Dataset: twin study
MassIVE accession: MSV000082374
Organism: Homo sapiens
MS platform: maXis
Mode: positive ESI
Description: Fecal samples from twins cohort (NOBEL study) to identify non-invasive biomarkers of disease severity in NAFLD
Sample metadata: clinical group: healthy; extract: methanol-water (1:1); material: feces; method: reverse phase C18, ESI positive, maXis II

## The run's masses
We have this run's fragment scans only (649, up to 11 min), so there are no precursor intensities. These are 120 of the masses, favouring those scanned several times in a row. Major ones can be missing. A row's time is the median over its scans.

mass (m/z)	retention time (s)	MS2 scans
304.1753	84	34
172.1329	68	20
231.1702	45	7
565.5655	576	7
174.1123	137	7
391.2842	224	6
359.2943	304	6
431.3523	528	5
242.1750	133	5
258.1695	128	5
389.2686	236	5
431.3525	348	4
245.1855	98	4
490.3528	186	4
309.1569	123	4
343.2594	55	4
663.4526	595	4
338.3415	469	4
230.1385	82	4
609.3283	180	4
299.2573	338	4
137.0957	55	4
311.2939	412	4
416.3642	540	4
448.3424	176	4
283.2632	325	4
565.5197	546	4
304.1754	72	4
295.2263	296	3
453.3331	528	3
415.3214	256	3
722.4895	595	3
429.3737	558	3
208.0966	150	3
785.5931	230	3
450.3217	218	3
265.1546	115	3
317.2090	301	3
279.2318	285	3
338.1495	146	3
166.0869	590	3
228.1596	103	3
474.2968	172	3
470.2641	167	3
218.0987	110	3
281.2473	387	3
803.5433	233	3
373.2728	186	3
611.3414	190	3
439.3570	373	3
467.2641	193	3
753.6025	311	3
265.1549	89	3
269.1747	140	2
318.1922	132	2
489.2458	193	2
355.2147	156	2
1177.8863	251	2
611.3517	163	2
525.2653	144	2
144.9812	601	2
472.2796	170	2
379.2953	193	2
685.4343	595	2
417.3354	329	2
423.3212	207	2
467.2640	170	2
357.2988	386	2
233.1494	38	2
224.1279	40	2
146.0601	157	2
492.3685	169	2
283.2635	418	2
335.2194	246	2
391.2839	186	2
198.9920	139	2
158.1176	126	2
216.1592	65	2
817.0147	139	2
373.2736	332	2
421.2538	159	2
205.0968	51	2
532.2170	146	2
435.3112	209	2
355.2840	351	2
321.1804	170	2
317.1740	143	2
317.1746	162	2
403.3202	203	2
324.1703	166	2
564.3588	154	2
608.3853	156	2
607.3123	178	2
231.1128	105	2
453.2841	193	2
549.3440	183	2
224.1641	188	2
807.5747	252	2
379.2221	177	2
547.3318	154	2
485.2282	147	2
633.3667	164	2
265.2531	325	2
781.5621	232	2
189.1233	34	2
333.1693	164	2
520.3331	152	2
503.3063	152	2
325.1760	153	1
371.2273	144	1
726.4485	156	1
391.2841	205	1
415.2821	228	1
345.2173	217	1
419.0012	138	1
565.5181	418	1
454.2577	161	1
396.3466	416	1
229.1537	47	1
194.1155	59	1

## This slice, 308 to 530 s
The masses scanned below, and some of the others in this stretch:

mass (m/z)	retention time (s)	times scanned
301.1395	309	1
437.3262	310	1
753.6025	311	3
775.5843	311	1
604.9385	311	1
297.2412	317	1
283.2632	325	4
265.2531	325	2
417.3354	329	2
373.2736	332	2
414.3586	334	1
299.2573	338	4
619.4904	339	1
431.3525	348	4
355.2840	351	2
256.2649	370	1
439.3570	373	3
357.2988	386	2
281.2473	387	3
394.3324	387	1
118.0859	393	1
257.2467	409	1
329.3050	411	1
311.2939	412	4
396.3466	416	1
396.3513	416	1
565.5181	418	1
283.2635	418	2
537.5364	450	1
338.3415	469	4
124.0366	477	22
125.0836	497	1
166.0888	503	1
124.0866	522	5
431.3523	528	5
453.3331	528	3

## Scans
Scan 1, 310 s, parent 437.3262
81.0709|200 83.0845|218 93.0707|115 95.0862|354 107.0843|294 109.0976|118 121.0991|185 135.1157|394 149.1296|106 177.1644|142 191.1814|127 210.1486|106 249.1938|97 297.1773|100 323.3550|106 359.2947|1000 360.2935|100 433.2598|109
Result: Tentative composition C26H45O5+.
Chance of each structure for C26H44O5 [M+H]+: C=CC(C)(CCC1C(C)=CCC2C(C)(C)CCCC12C)OC1OC(C)C(O)C(O)C1O (0.15) | CCCCCCCCC=CCCCCCCCC=C1CC(CO)(COC(C)=O)OC1=O (0.13) | none of these (0.72)
Assigned peaks: 359.2947 C24H39O2+ | 177.1644 C13H21+ | 135.1157 C10H15+ | 95.0862 C7H11+ | 83.0845 C6H11+

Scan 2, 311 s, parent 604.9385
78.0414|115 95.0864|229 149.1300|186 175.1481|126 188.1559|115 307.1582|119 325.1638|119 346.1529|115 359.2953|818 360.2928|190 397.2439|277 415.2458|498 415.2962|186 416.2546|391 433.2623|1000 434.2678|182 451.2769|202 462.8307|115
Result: No formula scored well. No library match.

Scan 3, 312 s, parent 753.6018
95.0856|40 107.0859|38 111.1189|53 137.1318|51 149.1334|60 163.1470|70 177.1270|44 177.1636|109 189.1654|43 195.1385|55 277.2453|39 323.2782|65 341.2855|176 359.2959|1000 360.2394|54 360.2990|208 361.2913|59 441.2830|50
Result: The ion is C48H81O6+.

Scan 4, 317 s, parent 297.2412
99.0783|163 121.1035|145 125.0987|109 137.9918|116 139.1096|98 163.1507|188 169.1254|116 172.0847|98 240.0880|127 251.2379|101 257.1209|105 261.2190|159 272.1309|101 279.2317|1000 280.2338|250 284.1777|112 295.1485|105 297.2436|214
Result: Tentative composition C18H33O3+. Some main peaks are unassigned, so the spectrum may be mixed.

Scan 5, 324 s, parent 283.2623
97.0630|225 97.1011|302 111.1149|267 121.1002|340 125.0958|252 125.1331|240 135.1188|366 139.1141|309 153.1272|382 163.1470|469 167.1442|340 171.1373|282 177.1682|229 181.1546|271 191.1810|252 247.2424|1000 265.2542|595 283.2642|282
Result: The ion is C18H35O2+.

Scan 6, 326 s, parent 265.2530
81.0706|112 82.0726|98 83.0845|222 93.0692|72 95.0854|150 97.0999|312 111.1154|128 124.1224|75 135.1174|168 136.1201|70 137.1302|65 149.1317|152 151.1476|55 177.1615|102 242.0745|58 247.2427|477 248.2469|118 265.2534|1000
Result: The ion is C18H33O+. Class: Fatty Acyls.
Assigned peaks: 265.2534 C18H33O+ (precursor) | 247.2427 C18H31+ | 151.1476 C11H19+ | 149.1317 C11H17+ | 135.1174 C10H15+ | 95.0854 C7H11+ | 93.0692 C7H9+ | 83.0845 C6H11+ | 81.0706 C6H9+

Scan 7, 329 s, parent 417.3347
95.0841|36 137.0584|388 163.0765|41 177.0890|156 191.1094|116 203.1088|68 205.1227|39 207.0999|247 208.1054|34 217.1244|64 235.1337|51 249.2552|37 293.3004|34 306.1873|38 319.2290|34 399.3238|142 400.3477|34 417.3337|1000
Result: Tentative composition C27H45O3+.

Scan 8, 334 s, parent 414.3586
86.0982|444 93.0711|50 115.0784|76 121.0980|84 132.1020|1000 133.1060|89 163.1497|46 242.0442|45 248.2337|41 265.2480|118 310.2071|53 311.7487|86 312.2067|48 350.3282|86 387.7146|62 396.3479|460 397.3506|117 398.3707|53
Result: Tentative composition C24H48NO4+. A better scan would help confirm this.
Assigned peaks: 396.3479 C24H46NO3+ | 132.1020 C6H14NO2+

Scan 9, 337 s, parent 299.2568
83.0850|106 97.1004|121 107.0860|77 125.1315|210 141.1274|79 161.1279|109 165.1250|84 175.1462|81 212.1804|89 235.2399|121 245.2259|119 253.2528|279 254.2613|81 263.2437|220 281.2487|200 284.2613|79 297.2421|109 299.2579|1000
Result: Tentative composition C18H35O3+.

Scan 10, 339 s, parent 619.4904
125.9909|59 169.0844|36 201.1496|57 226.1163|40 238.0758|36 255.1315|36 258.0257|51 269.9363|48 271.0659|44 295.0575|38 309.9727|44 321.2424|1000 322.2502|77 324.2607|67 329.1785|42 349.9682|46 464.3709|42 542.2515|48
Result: Tentative composition C36H68NaO6+. Another ion of the same compound would help confirm this.
Assigned peaks: 321.2424 C20H33O3+

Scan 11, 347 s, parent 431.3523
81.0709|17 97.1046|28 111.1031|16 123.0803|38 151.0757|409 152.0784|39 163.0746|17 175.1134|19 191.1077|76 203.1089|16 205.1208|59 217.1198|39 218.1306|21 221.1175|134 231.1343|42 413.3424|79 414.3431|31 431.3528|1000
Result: Likely formula C28H46O3 ([M+H]+, ion C28H47O3+). Class: Prenol lipids.
Chance of each structure for C28H46O3 [M+H]+: Cc1c(O)cc2c(c1C)OC(C)(C(=O)CCC(C)CCCC(C)CCCC(C)C)CC2 (in silico) (0.08) | Cc1c(O)cc2c(c1C)OC(C)(CCCC(C)CCCC(C)CCCC(C)C)CC2=O (0.04) | none of these (0.88)
Assigned peaks: 431.3528 C28H47O3+ (precursor) | 413.3424 C28H45O2+ | 221.1175 C13H17O3+ | 205.1208 C13H17O2+ | 163.0746 C10H11O2+ | 151.0757 C9H11O2+ | 123.0803 C8H11O+

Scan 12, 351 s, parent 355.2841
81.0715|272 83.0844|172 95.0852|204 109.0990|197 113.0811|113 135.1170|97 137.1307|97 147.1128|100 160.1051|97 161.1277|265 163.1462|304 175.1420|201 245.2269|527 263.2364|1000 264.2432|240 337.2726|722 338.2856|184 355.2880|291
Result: Probably MG 18:2, C21H38O4, as [M+H]+.
Assigned peaks: 337.2726 C21H37O3+ | 263.2364 C18H31O+ | 245.2269 C18H29+ | 135.1170 C10H15+ | 95.0852 C7H11+ | 83.0844 C6H11+

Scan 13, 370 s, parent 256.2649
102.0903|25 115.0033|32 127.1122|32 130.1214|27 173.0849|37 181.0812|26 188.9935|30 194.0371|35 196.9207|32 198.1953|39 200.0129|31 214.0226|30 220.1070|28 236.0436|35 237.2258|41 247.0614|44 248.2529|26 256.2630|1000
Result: Tentative composition C16H34NO+. A better scan would help confirm this.

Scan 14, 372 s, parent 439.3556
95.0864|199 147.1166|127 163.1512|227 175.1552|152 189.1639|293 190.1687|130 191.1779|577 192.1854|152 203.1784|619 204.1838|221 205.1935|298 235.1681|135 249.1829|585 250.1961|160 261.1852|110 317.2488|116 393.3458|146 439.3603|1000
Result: By mass alone: 147.1166 C11H15+. No formula scored well. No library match.

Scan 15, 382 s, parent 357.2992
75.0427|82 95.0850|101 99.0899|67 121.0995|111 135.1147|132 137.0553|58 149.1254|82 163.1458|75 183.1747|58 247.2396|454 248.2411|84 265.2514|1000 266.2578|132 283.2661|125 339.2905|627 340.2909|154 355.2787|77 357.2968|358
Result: The ion is C21H41O4+. A better scan would help confirm this.
Assigned peaks: 357.2968 C21H41O4+ (precursor) | 339.2905 C21H39O3+ | 265.2514 C18H33O+ | 183.1747 C12H23O+ | 95.0850 C7H11+

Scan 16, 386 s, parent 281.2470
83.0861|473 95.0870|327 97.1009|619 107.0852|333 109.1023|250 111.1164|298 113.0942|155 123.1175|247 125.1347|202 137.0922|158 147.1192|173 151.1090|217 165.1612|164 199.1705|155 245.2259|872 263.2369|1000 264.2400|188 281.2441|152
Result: Likely formula C18H32O2 ([M+H]+, ion C18H33O2+). Class: Fatty Acyls.
Assigned peaks: 281.2441 C18H33O2+ (precursor) | 263.2369 C18H31O+ | 245.2259 C18H29+ | 123.1175 C9H15+ | 111.1164 C8H15+ | 107.0852 C8H11+ | 97.1009 C7H13+ | 83.0861 C6H11+

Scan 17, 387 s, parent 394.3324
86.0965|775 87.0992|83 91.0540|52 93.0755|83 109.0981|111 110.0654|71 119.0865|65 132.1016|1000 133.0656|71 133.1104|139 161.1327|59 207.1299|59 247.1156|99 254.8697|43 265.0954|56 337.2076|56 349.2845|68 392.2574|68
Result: A weak lead: FA 18:2 amide of leucine, C24H43NO3, [M+H]+. A better scan would help confirm this.
Assigned peaks: 161.1327 C12H17+ | 132.1016 C6H14NO2+ | 91.0540 C7H7+ | 86.0965 C5H12N+

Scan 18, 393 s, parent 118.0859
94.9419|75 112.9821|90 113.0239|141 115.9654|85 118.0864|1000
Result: Tentative composition C5H12NO2+.

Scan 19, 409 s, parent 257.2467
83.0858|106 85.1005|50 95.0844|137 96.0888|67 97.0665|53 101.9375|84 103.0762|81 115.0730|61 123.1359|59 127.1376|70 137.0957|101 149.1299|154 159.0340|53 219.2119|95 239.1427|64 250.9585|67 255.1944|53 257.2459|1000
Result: The ion is C16H33O2+. A better scan would help confirm this.

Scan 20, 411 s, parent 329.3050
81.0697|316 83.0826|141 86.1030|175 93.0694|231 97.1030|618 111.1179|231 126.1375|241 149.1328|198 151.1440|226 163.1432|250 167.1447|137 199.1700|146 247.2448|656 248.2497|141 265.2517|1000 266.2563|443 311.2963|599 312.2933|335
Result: The ion is C20H41O3+. A better scan would help confirm this. Some main peaks are unassigned, so the spectrum may be mixed.

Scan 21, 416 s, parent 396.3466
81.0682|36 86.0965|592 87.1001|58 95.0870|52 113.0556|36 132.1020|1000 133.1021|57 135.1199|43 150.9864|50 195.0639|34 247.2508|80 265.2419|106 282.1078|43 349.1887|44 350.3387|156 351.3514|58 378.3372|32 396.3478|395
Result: A weak lead: FA 18:1 amide of leucine, C24H45NO3, [M+H]+. A better scan would help confirm this.
Assigned peaks: 396.3478 C24H46NO3+ (precursor) | 132.1020 C6H14NO2+ | 86.0965 C5H12N+

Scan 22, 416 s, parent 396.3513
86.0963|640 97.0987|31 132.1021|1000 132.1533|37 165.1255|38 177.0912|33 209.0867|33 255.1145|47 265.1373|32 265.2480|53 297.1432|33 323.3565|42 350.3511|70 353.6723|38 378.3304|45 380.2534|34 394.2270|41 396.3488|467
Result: By mass alone: 132.1021 C6H14NO2+, 86.0963 C5H12N+. No formula scored well. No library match.

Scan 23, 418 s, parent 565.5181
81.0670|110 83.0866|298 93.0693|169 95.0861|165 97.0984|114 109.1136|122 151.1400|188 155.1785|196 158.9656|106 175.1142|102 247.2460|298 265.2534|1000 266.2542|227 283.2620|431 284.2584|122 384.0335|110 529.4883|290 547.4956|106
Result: The ion is C36H69O4+.

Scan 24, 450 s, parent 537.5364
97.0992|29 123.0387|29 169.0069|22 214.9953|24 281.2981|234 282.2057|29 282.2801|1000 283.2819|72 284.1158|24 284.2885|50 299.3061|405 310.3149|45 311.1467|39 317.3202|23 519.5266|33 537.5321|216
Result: Tentatively N-[2-(hexadecanoylamino)ethyl]hexadecanamide, CCCCCCCCCCCCCCCC(=O)NCCNC(=O)CCCCCCCCCCCCCCC or a related isomer (C34H68N2O2, [M+H]+). Class: Fatty Acyls. A better scan would help confirm this.
Assigned peaks: 537.5321 C34H69N2O2+ (precursor) | 299.3061 C18H39N2O+ | 282.2801 C18H36NO+

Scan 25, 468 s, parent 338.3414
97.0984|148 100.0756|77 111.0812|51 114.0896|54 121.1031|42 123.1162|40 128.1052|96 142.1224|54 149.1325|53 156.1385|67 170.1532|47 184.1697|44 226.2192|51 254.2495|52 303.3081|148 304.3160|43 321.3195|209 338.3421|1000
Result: The ion is C22H44NO+.

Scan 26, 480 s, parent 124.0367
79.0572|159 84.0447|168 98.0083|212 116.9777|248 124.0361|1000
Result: Tentative composition C4H7NNaO2+. A better scan would help confirm this.

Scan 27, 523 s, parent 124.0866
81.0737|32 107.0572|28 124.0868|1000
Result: The ion is C6H10N3+. A better scan would help confirm this.

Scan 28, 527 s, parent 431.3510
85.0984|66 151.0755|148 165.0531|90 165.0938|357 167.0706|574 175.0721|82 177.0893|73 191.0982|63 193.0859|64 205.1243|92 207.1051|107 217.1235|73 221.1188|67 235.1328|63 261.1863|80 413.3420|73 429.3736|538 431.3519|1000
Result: Tentative composition C28H47O3+.

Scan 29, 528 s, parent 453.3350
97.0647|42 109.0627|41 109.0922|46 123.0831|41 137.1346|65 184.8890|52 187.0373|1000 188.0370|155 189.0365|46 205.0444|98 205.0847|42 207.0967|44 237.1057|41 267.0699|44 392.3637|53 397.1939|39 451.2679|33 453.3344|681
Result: Tentative composition C30H45O3+. A better scan would help confirm this.

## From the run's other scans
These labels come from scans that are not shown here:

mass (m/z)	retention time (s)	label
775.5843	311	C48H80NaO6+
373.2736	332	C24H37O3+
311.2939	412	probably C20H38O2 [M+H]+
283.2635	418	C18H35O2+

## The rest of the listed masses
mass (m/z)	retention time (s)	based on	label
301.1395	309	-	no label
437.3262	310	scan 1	tentatively C26H45O5+
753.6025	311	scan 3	probably C48H81O6+
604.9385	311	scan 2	no label
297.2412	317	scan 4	tentatively C18H33O3+ (the spectrum may be mixed)
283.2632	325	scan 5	probably C18H35O2+
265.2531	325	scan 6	C18H33O+
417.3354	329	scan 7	tentatively C27H45O3+
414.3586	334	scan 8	tentatively C24H48NO4+
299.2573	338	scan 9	tentatively C18H35O3+
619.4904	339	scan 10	tentatively C36H68NaO6+
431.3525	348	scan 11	probably C28H46O3 [M+H]+
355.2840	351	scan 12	likely MG 18:2, C21H38O4 [M+H]+
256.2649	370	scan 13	tentatively C16H34NO+
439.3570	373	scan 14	no label
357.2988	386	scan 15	probably C21H41O4+
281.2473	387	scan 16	probably C18H32O2 [M+H]+
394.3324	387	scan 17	tentatively FA 18:2 amide of leucine, C24H43NO3 [M+H]+
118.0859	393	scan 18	tentatively C5H12NO2+
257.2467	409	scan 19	probably C16H33O2+
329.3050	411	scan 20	probably C20H41O3+ (the spectrum may be mixed)
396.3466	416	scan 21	tentatively FA 18:1 amide of leucine, C24H45NO3 [M+H]+
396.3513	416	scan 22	no label
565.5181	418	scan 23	probably C36H69O4+
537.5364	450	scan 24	tentatively N-[2-(hexadecanoylamino)ethyl]hexadecanamide or an isomer, C34H68N2O2 [M+H]+, usually a lab contaminant
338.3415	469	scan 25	probably C22H44NO+
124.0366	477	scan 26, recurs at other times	tentatively C4H7NNaO2+ (perhaps background, or a peak's tail)
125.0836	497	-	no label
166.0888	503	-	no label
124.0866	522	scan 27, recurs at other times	probably C6H10N3+ (perhaps background, or a peak's tail)
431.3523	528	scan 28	tentatively C28H47O3+
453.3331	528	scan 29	tentatively C30H45O3+